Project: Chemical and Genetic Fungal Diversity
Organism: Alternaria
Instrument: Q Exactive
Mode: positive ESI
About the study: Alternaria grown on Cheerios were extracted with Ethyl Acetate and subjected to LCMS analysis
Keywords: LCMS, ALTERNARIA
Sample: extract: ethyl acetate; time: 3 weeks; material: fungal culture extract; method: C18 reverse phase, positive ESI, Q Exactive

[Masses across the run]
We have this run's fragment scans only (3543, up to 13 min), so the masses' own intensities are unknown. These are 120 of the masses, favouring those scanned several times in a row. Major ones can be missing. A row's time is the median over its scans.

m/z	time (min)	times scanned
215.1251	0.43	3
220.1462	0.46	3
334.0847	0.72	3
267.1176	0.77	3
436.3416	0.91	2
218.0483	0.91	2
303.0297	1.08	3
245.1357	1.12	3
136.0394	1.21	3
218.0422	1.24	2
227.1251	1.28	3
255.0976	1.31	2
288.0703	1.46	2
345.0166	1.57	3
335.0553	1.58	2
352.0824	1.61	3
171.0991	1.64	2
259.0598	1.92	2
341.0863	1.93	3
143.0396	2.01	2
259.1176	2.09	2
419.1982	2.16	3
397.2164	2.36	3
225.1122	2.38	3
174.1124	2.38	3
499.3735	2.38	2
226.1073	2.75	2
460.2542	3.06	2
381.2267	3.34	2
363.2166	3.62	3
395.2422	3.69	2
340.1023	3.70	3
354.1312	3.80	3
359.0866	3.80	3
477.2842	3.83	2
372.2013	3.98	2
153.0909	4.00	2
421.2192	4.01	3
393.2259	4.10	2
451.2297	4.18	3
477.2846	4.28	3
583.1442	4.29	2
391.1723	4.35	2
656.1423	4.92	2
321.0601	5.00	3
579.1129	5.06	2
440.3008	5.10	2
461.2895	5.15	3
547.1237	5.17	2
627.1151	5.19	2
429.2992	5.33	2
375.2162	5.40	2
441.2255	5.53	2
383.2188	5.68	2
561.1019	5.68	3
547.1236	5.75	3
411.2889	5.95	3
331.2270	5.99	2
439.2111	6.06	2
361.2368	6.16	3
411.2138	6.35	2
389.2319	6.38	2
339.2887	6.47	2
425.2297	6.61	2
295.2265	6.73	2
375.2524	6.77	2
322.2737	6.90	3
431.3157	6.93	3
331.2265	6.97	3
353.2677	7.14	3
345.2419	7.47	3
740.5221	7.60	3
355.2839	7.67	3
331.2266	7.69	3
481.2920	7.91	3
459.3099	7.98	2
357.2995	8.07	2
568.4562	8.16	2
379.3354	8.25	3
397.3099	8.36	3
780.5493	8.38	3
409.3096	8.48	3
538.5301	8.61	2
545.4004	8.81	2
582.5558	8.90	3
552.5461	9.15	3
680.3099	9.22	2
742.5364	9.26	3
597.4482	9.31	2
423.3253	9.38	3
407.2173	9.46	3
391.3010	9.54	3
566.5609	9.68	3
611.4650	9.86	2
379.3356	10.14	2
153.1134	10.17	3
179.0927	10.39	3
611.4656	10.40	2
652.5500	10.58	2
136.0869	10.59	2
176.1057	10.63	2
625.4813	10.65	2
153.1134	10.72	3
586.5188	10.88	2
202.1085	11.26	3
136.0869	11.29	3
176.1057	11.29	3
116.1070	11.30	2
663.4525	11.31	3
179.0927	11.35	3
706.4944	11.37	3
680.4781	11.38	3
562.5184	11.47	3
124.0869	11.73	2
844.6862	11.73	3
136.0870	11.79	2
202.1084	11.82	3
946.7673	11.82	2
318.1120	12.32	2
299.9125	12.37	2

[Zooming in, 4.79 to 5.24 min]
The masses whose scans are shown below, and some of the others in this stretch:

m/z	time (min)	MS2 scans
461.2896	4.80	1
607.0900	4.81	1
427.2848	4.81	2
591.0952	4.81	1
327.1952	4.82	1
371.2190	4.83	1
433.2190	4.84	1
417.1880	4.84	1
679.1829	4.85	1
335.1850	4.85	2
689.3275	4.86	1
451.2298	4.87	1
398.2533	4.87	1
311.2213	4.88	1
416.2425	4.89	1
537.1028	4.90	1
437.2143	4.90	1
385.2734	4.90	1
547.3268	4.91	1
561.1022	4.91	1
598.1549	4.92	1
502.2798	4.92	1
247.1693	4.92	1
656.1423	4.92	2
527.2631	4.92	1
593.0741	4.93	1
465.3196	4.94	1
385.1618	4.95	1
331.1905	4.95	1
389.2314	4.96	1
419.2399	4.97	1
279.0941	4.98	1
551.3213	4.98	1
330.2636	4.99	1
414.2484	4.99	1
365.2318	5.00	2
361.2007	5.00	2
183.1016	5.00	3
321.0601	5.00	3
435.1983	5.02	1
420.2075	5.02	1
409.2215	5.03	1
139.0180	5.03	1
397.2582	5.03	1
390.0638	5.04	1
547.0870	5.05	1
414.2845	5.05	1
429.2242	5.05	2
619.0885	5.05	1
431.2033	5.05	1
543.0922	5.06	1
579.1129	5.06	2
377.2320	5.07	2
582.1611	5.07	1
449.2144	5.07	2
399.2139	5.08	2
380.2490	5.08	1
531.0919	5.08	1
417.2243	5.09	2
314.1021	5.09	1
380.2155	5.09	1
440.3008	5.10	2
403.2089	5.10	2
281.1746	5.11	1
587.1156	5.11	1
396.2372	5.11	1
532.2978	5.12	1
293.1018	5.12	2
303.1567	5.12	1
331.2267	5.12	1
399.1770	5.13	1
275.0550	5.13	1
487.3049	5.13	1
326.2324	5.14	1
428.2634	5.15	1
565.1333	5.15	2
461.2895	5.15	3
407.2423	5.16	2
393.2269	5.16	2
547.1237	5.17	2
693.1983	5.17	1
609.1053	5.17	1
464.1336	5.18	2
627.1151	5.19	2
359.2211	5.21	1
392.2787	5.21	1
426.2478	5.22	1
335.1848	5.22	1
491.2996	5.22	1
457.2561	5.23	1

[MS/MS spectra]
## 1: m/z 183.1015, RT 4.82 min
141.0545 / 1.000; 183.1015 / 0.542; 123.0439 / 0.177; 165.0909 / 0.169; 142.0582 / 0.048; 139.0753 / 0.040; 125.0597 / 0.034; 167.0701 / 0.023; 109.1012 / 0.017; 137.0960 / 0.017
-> Level 3: related to the [M+H]+ ion of 2-Methyl-5-(prop-1-en-2-yl)cyclohex-3-enone, C=C(C)C1C=CC(C)C(=O)C1, with +O2 (+31.9898 Da). That gives C10H14O3 ([M+H]+). Most simply two more oxygens, position undetermined. The formula is firmer than the structure.
Peaks:
- 109.1012 C8H13+
- 123.0439 C7H7O2+
- 125.0597 C7H9O2+
- 139.0753 C8H11O2+
- 141.0545 C7H9O3+
- 165.0909 C10H13O2+
- 183.1015 precursor

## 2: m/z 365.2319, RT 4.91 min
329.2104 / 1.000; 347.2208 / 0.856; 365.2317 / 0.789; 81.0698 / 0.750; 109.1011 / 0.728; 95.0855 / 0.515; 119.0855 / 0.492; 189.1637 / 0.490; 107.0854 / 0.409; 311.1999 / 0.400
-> Ion C21H33O5+, likely [M+H]+ of C21H32O5; structure open. (p = 0.79). Likely class: Prenol lipids.
Peaks:
- 81.0698 C6H9+
- 95.0855 C7H11+
- 107.0854 C8H11+
- 109.1011 C8H13+
- 119.0855 C9H11+
- 189.1637 C14H21+
- 311.1999 C21H27O2+
- 329.2104 C21H29O3+
- 347.2208 C21H31O4+
- 365.2317 precursor

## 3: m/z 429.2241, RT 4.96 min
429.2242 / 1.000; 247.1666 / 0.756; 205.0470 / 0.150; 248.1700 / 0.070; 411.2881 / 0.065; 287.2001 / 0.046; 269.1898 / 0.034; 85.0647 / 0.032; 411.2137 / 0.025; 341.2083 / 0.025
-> Ion formula probably C23H34NaO6+. (p = 0.71).
Peaks:
- 85.0647 C5H9O+
- 205.0470 C9H10NaO4+
- 247.1666 C14H24NaO2+
- 269.1898 C19H25O+
- 287.2001 C19H27O2+
- 429.2242 precursor

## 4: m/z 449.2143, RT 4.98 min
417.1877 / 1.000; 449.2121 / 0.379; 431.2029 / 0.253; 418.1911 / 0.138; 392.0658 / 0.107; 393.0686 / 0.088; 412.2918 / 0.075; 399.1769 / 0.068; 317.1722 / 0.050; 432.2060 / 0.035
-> Ion C22H34NaO8+, likely [M+Na]+ of C22H34O8; structure open. (p = 0.98).
Peaks:
- 317.1722 C17H26NaO4+
- 417.1877 C21H30NaO7+
- 431.2029 C22H32NaO7+
- 449.2121 precursor

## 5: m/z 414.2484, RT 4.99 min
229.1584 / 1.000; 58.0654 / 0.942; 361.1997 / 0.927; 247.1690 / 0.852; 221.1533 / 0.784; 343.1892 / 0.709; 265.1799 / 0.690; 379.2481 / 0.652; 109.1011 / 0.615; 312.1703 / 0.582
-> Composition C21H36NO7+; not identified further. (p = 0.97).
Peaks:
- 109.1011 C8H13+
- 221.1533 C14H21O2+
- 247.1690 C16H23O2+
- 265.1799 C16H25O3+
- 343.1892 C21H27O4+
- 361.1997 C21H29O5+

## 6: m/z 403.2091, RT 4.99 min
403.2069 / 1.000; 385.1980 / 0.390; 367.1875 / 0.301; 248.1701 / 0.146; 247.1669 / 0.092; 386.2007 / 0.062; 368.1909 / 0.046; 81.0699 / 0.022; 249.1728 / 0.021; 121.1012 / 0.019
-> Ion C21H32NaO6+, likely [M+Na]+ of C21H32O6; structure open. (p = 0.94).
Peaks:
- 81.0699 C6H9+
- 247.1669 C14H24NaO2+
- 385.1980 C21H30NaO5+
- 403.2069 precursor

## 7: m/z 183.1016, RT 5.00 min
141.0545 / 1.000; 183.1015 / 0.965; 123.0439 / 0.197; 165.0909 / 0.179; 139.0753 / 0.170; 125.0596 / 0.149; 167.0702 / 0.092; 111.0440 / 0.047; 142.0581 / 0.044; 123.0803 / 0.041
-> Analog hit: 2-Methyl-5-(prop-1-en-2-yl)cyclohex-3-enone | C=C(C)C1C=CC(C)C(=O)C1 | [M+H]+ | delta +31.9898 | +O2. Likely C10H14O3, observed as [M+H]+. The formula is firmer than the structure.
Peaks:
- 123.0439 C7H7O2+
- 123.0803 C8H11O+
- 125.0596 C7H9O2+
- 139.0753 C8H11O2+
- 141.0545 C7H9O3+
- 165.0909 C10H13O2+
- 183.1015 precursor

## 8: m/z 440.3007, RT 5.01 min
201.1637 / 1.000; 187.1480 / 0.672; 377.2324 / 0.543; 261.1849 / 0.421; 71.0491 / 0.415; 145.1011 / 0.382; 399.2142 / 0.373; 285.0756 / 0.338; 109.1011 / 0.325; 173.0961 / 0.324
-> Ion formula probably C24H42NO6+. (p = 0.60).
Peaks:
- 71.0491 C4H7O+
- 109.1011 C8H13+
- 145.1011 C11H13+
- 173.0961 C12H13O+
- 187.1480 C14H19+
- 201.1637 C15H21+
- 261.1849 C17H25O2+
- 377.2324 C22H33O5+

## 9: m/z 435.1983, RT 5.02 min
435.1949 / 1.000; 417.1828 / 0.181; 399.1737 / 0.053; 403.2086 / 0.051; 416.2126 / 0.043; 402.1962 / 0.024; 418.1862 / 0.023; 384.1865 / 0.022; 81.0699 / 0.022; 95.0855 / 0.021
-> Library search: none. Formula: undetermined. By mass alone: 95.0855 C7H11+, 81.0699 C6H9+.

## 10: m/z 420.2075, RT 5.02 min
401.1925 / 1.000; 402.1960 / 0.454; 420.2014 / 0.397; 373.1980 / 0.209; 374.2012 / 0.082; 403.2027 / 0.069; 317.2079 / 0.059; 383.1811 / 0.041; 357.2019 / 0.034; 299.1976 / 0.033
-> Ion C21H32NaO7+, likely [M+Na]+ of C21H32O7; structure open. The selected precursor is its M+1 isotope peak. (p = 0.91)

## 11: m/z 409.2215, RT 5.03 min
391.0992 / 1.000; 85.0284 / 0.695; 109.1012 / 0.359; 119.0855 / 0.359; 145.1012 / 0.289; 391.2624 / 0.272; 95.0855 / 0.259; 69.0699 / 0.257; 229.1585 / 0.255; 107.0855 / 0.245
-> Ion C22H33O7+, likely [M+H]+ of C22H32O7; structure open. (p = 0.85).
Peaks:
- 69.0699 C5H9+
- 85.0284 C4H5O2+
- 95.0855 C7H11+
- 107.0855 C8H11+
- 109.1012 C8H13+
- 119.0855 C9H11+
- 145.1012 C11H13+
- 229.1585 C16H21O+

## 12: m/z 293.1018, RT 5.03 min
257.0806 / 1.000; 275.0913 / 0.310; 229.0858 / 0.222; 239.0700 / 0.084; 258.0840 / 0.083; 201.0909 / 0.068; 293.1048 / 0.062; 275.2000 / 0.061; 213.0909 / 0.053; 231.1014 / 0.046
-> Putatively Altenuene (C15H16O6, [M+H]+): COc1cc(O)c2c(c1)C1=CC(O)C(O)CC1(C)OC2=O Isomers are not excluded. Belongs to Organoheterocyclic compounds / Benzopyrans.
Peaks:
- 201.0909 C13H13O2+
- 213.0909 C14H13O2+
- 229.0858 C14H13O3+
- 231.1014 C14H15O3+
- 239.0700 C15H11O3+
- 257.0806 C15H13O4+
- 275.0913 C15H15O5+
- 293.1048 precursor

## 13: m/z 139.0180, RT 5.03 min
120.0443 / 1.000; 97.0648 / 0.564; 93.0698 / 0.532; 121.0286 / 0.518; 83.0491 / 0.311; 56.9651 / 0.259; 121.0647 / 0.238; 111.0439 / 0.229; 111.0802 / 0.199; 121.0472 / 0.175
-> Probably not a sample metabolite as such: calcium adduct ion, CaC4H7N2O+. This scan alone may not settle the call. (p = 0.77)

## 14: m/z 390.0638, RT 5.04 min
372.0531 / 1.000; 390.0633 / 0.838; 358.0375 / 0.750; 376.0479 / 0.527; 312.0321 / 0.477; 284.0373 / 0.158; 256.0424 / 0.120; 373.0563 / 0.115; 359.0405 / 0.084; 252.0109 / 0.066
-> Ion C18H16NO7S+, likely [M+H]+ of C18H15NO7S; structure open. (p = 0.81).
Peaks:
- 256.0424 C14H10NO2S+
- 284.0373 C15H10NO3S+
- 312.0321 C16H10NO4S+
- 358.0375 C17H12NO6S+
- 372.0531 C18H14NO6S+
- 376.0479 C17H14NO7S+
- 390.0633 precursor

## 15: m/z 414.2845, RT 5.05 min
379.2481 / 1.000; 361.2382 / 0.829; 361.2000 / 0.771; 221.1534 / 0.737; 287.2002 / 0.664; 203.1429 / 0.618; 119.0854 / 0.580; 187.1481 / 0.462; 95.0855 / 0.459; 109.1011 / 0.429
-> Composition C22H40NO6+; not identified further. (p = 1.00).
Peaks:
- 95.0855 C7H11+
- 109.1011 C8H13+
- 119.0854 C9H11+
- 187.1481 C14H19+
- 203.1429 C14H19O+
- 221.1534 C14H21O2+
- 287.2002 C19H27O2+
- 361.2382 C22H33O4+
- 379.2481 C22H35O5+

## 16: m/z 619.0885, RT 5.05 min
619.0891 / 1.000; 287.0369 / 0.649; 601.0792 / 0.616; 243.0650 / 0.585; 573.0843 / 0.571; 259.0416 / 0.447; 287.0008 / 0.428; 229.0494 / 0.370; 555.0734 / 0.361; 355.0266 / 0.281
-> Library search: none. Ranked ion formulas (unconfirmed): C25H24NaO17+, score 0.34. Precursor loses H2O to 601.0792, CH2O2 to 573.0843, CH2O2 + H2O to 555.0734.

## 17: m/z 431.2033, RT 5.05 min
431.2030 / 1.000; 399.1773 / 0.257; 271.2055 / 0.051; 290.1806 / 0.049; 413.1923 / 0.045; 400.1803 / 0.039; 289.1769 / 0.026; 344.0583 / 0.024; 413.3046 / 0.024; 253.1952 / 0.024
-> Appears at about the same time as scan 11, and together they fit one molecule, C22H32O7, as [M+H]+ there and [M+Na]+ here. The ion is then C22H32NaO7+.
Peaks:
- 253.1952 C19H25+
- 271.2055 C19H27O+
- 289.1769 C16H26NaO3+
- 399.1773 C21H28NaO6+
- 413.1923 C22H30NaO6+
- 431.2030 precursor

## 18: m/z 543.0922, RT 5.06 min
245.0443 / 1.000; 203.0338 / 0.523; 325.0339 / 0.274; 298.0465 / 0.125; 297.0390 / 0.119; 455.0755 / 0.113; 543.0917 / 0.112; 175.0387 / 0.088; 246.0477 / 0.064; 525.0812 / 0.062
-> Ion C29H19O11+, likely [M+H]+ of C29H18O11; structure open. (p = 0.89).
Peaks:
- 175.0387 C10H7O3+
- 203.0338 C11H7O4+
- 245.0443 C13H9O5+
- 297.0390 C16H9O6+
- 298.0465 C16H10O6+•
- 325.0339 C17H9O7+
- 455.0755 C26H15O8+
- 525.0812 C29H17O10+
- 543.0917 precursor

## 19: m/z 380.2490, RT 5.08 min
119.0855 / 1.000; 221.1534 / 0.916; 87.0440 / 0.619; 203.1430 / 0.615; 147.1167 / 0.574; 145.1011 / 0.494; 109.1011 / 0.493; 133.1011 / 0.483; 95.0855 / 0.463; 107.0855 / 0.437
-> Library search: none. Formula: undetermined. By mass alone: 147.1167 C11H15+, 145.1011 C11H13+, 133.1011 C10H13+, 119.0855 C9H11+, 109.1011 C8H13+, 107.0855 C8H11+, 95.0855 C7H11+, 87.0440 C4H7O2+.

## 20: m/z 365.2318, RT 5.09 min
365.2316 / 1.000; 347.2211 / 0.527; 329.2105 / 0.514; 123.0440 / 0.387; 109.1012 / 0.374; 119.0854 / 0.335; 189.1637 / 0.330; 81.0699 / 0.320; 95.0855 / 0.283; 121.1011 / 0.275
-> Composition C21H33O5+; not identified further. (p = 1.00).
Peaks:
- 81.0699 C6H9+
- 95.0855 C7H11+
- 109.1012 C8H13+
- 119.0854 C9H11+
- 123.0440 C7H7O2+
- 189.1637 C14H21+
- 329.2105 C21H29O3+
- 347.2211 C21H31O4+
- 365.2316 precursor

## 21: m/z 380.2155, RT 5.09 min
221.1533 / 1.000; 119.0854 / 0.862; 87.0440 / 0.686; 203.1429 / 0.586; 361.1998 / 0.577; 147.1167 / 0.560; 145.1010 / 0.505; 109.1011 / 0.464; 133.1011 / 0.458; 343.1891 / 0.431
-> Ion formula probably C21H31O6+. The selected precursor is its M+1 isotope peak. (p = 0.83)

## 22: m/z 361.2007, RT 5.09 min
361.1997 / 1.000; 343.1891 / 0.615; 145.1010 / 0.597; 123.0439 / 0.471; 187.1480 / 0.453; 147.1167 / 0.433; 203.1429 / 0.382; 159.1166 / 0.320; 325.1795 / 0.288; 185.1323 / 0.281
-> Composition C21H29O5+; not identified further. (p = 1.00).
Peaks:
- 123.0439 C7H7O2+
- 145.1010 C11H13+
- 147.1167 C11H15+
- 159.1166 C12H15+
- 185.1323 C14H17+
- 187.1480 C14H19+
- 203.1429 C14H19O+
- 325.1795 C21H25O3+
- 343.1891 C21H27O4+
- 361.1997 precursor

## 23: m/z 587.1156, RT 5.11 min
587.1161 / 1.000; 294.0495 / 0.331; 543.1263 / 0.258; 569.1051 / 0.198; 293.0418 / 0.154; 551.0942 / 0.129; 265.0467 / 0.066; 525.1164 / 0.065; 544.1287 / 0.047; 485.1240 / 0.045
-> Ion C29H24NaO12+, likely [M+Na]+ of C29H24O12; structure open. (p = 0.92).
Peaks:
- 265.0467 C14H10NaO4+
- 293.0418 C15H10NaO5+
- 294.0495 C15H11NaO5+•
- 485.1240 C28H21O8+
- 525.1164 C28H22NaO9+
- 543.1263 C28H24NaO10+
- 569.1051 C29H22NaO11+
- 587.1161 precursor

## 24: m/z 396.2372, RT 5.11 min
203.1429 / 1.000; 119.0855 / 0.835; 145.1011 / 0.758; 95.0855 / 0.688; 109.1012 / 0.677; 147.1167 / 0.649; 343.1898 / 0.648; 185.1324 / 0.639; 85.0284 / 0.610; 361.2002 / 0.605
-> Ion C21H34NO6+, likely [M+NH4]+ of C21H30O6; structure open. (p = 0.97).
Peaks:
- 85.0284 C4H5O2+
- 95.0855 C7H11+
- 109.1012 C8H13+
- 119.0855 C9H11+
- 145.1011 C11H13+
- 147.1167 C11H15+
- 185.1324 C14H17+
- 203.1429 C14H19O+
- 343.1898 C21H27O4+
- 361.2002 C21H29O5+

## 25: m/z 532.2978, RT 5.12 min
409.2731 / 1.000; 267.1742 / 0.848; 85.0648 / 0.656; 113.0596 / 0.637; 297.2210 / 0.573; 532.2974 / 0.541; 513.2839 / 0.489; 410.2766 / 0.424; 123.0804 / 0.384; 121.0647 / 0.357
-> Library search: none. Formula: undetermined. By mass alone: 123.0804 C8H11O+, 121.0647 C8H9O+, 113.0596 C6H9O2+, 85.0648 C5H9O+.

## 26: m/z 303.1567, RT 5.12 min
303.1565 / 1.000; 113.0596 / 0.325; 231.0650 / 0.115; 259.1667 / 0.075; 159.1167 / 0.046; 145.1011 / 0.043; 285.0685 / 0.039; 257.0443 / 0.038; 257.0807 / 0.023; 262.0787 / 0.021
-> Ion C16H24NaO4+, likely [M+Na]+ of C16H24O4; structure open. This scan alone may not settle the call. (p = 0.81).
Peaks:
- 113.0596 C6H9O2+
- 145.1011 C11H13+
- 159.1167 C12H15+
- 259.1667 C15H24NaO2+
- 303.1565 precursor

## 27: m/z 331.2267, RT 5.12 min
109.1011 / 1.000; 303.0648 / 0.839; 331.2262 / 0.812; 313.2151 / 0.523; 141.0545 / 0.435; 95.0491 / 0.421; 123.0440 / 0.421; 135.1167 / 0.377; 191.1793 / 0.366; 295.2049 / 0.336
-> Ion C21H31O3+, likely [M+H]+ of C21H30O3; structure open. (p = 0.88). Likely class: Prenol lipids.
Peaks:
- 95.0491 C6H7O+
- 109.1011 C8H13+
- 123.0440 C7H7O2+
- 135.1167 C10H15+
- 141.0545 C7H9O3+
- 191.1793 C14H23+
- 295.2049 C21H27O+
- 313.2151 C21H29O2+
- 331.2262 precursor

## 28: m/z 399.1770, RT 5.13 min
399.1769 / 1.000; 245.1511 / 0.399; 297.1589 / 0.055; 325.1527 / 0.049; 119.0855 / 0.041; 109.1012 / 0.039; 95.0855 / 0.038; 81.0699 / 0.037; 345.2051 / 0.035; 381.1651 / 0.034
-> Ion formula probably C21H28NaO6+. This scan alone may not settle the call. (p = 0.82).
Peaks:
- 81.0699 C6H9+
- 95.0855 C7H11+
- 109.1012 C8H13+
- 119.0855 C9H11+
- 245.1511 C14H22NaO2+
- 399.1769 precursor

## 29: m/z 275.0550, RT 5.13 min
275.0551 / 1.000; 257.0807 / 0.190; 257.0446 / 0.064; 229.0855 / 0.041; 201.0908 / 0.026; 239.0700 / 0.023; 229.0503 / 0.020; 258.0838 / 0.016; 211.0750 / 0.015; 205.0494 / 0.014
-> Ion formula probably C14H11O6+.

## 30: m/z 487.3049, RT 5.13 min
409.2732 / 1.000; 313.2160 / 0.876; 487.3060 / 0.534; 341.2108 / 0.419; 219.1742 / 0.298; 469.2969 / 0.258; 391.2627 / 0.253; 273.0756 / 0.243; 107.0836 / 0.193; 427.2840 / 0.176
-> Ion C29H43O6+, likely [M+H]+ of C29H42O6; structure open. (p = 0.81).
Peaks:
- 219.1742 C15H23O+
- 273.0756 C15H13O5+
- 313.2160 C21H29O2+
- 341.2108 C22H29O3+
- 391.2627 C27H35O2+
- 409.2732 C27H37O3+
- 427.2840 C27H39O4+
- 487.3060 precursor

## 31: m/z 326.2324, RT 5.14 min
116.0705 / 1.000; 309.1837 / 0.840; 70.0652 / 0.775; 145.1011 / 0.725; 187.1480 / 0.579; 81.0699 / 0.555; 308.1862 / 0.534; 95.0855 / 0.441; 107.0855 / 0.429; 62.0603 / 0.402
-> Ion formula probably C18H32NO4+. (p = 0.77).
Peaks:
- 81.0699 C6H9+
- 95.0855 C7H11+
- 107.0855 C8H11+
- 145.1011 C11H13+

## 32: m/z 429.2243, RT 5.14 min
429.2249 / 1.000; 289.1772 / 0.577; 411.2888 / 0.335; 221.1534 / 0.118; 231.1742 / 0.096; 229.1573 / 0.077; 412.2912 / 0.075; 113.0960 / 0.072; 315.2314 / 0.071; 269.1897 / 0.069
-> Ion C23H34NaO6+, likely [M+Na]+ of C23H34O6; structure open. (p = 0.94).
Peaks:
- 113.0960 C7H13O+
- 221.1534 C14H21O2+
- 231.1742 C16H23O+
- 269.1897 C19H25O+
- 289.1772 C16H26NaO3+
- 315.2314 C21H31O2+
- 429.2249 precursor

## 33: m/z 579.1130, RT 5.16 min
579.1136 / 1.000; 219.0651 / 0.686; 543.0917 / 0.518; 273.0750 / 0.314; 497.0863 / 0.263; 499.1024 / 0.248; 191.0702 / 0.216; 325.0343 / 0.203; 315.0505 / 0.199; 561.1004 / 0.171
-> Composition C29H23O13+; not identified further. (p = 0.93).
Peaks:
- 191.0702 C11H11O3+
- 219.0651 C12H11O4+
- 273.0750 C15H13O5+
- 315.0505 C16H11O7+
- 325.0343 C17H9O7+
- 497.0863 C28H17O9+
- 499.1024 C28H19O9+
- 543.0917 C29H19O11+
- 579.1136 precursor

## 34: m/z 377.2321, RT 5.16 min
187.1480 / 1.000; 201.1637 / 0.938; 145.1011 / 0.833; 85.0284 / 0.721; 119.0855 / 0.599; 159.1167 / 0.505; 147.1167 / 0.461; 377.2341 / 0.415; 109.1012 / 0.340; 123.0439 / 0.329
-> Composition C22H33O5+; not identified further. (p = 1.00).
Peaks:
- 85.0284 C4H5O2+
- 109.1012 C8H13+
- 119.0855 C9H11+
- 123.0439 C7H7O2+
- 145.1011 C11H13+
- 147.1167 C11H15+
- 159.1167 C12H15+
- 187.1480 C14H19+
- 201.1637 C15H21+
- 377.2341 precursor

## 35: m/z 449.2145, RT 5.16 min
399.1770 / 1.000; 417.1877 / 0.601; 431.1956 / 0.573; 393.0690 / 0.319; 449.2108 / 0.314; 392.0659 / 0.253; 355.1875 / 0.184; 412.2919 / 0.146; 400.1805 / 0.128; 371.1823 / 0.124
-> Ion C22H34NaO8+, likely [M+Na]+ of C22H34O8; structure open. (p = 0.95).
Peaks:
- 355.1875 C20H28NaO4+
- 371.1823 C20H28NaO5+
- 417.1877 C21H30NaO7+
- 449.2108 precursor

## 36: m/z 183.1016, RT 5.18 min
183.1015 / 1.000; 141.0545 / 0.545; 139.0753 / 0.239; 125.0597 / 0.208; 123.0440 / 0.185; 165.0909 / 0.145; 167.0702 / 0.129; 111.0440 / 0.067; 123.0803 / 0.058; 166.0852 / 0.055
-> Ion C10H15O3+, likely [M+H]+ of C10H14O3; structure open. (p = 0.92).
Peaks:
- 111.0440 C6H7O2+
- 123.0440 C7H7O2+
- 123.0803 C8H11O+
- 125.0597 C7H9O2+
- 139.0753 C8H11O2+
- 141.0545 C7H9O3+
- 165.0909 C10H13O2+
- 167.0702 C9H11O3+
- 183.1015 precursor

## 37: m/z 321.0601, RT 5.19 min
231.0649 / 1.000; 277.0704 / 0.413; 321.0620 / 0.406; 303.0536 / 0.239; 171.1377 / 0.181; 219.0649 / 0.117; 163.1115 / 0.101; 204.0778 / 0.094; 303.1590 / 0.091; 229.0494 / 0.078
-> [M+H]+ of C15H12O8; a weak lead is alternarian acid, COc1cc(O)c(C(=O)O)c(-c2c(C)cc(C(=O)O)oc2=O)c1 or something close to it. (p = 0.54).
Candidates for C15H12O8 [M+H]+, with the chance of each:
- alternarian acid, COc1cc(O)c(C(=O)O)c(-c2c(C)cc(C(=O)O)oc2=O)c1, p=10%
- Alternatain B, COc1cc(O)c(C(=O)O)c(-c2cc(=O)oc(C(=O)O)c2C)c1, p=5%
- not listed, p=85%
Peaks:
- 219.0649 C12H11O4+
- 229.0494 C13H9O4+
- 231.0649 C13H11O4+
- 277.0704 C14H13O6+
- 321.0620 precursor

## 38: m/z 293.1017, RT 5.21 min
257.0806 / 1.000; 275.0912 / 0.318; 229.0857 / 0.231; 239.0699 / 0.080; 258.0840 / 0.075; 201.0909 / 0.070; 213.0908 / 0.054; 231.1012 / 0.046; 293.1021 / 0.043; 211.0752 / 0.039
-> C15H16O6, seen as [M+H]+. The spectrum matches Altenuene, COc1cc(O)c2c(c1)C1=CC(O)C(O)CC1(C)OC2=O (MSI level 2). (Benzopyrans).
Peaks:
- 201.0909 C13H13O2+
- 211.0752 C14H11O2+
- 213.0908 C14H13O2+
- 229.0857 C14H13O3+
- 231.1012 C14H15O3+
- 239.0699 C15H11O3+
- 257.0806 C15H13O4+
- 275.0912 C15H15O5+
- 293.1021 precursor

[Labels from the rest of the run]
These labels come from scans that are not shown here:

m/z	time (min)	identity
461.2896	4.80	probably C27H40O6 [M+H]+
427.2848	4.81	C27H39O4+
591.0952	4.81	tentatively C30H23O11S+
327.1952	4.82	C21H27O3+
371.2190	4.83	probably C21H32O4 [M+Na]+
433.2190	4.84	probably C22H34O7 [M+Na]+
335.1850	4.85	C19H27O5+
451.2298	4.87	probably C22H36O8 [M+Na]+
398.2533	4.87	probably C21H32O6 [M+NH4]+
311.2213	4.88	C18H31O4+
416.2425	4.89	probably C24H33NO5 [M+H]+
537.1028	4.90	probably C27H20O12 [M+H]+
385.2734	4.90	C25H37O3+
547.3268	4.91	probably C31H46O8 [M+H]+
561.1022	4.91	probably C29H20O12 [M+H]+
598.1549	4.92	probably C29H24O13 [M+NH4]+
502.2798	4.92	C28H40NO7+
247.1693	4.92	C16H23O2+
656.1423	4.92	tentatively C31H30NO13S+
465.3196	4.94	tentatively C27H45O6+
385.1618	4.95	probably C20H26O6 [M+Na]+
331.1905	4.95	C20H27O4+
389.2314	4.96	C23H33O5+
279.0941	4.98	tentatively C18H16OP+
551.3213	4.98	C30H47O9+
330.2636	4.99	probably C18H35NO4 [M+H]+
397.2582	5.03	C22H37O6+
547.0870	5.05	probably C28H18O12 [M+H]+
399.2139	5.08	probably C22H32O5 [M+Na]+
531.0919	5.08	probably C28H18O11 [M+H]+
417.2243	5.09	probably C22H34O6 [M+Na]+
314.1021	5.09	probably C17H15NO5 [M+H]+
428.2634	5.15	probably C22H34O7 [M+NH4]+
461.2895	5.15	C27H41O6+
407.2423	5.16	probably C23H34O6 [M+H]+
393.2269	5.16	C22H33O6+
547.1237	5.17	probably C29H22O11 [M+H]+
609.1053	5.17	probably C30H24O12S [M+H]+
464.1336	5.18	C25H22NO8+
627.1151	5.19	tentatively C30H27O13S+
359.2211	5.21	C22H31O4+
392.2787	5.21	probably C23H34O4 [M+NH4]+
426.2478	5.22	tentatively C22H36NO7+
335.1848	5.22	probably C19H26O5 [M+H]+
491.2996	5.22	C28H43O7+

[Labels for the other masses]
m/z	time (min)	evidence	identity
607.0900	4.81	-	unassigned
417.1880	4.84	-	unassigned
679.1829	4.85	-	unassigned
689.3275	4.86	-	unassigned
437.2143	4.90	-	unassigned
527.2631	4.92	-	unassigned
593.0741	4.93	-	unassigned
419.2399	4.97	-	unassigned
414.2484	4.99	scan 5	C21H36NO7+
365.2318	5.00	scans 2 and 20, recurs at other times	probably C21H32O5 [M+H]+ (perhaps background, or a peak's tail)
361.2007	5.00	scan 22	C21H29O5+
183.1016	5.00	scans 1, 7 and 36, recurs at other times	probably C10H14O3 [M+H]+ (perhaps background, or a peak's tail)
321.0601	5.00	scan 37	tentatively alternarian acid or an isomer, C15H12O8 [M+H]+
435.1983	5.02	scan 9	unassigned
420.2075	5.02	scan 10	perhaps an isotope peak of C21H32NaO7+
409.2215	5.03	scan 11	probably C22H32O7 [M+H]+
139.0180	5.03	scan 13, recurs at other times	probably a calcium adduct ion (perhaps background, or a peak's tail)
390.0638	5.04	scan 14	probably C18H15NO7S [M+H]+
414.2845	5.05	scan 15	C22H40NO6+
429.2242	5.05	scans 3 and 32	probably C23H34O6 [M+Na]+
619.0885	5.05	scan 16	unassigned
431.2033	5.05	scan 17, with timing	probably [M+Na]+ of the molecule that gives 409.2215 (C22H32O7)
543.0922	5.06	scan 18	probably C29H18O11 [M+H]+
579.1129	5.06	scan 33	C29H23O13+
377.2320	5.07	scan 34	C22H33O5+
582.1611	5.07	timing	probably [M+NH4]+ of the molecule that gives 587.1156 (C29H24O12)
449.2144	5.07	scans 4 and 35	probably C22H34O8 [M+Na]+
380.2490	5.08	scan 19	unassigned
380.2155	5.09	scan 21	perhaps an isotope peak of C21H31O6+
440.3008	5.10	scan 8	tentatively C24H42NO6+
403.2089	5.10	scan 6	probably C21H32O6 [M+Na]+
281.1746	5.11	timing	probably [M+H]+ of the molecule that gives 303.1567 (C16H24O4)
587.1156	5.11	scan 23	probably C29H24O12 [M+Na]+
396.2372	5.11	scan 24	probably C21H30O6 [M+NH4]+
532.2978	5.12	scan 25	unassigned
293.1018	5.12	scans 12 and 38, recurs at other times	putatively Altenuene, C15H16O6 [M+H]+ (perhaps background, or a peak's tail)
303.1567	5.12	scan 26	probably C16H24O4 [M+Na]+
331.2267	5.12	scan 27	probably C21H30O3 [M+H]+
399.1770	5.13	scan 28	tentatively C21H28NaO6+
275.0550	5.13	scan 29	tentatively C14H11O6+
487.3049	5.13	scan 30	probably C29H42O6 [M+H]+
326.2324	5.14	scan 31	tentatively C18H32NO4+
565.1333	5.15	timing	probably [M+H]+ of the molecule that gives 587.1156 (C29H24O12)
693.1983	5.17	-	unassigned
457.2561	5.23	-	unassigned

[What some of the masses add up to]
- At 5.03 min, 2 masses probably come from one molecule, C22H32O7: 409.2215 [M+H]+ and 431.2033 [M+Na]+.
- At 5.11 min, 3 masses probably come from one molecule, C29H24O12: 587.1156 [M+Na]+, 565.1333 [M+H]+ and 582.1611 [M+NH4]+.
- At 5.12 min, 2 masses probably come from one molecule, C16H24O4: 303.1567 [M+Na]+ and 281.1746 [M+H]+.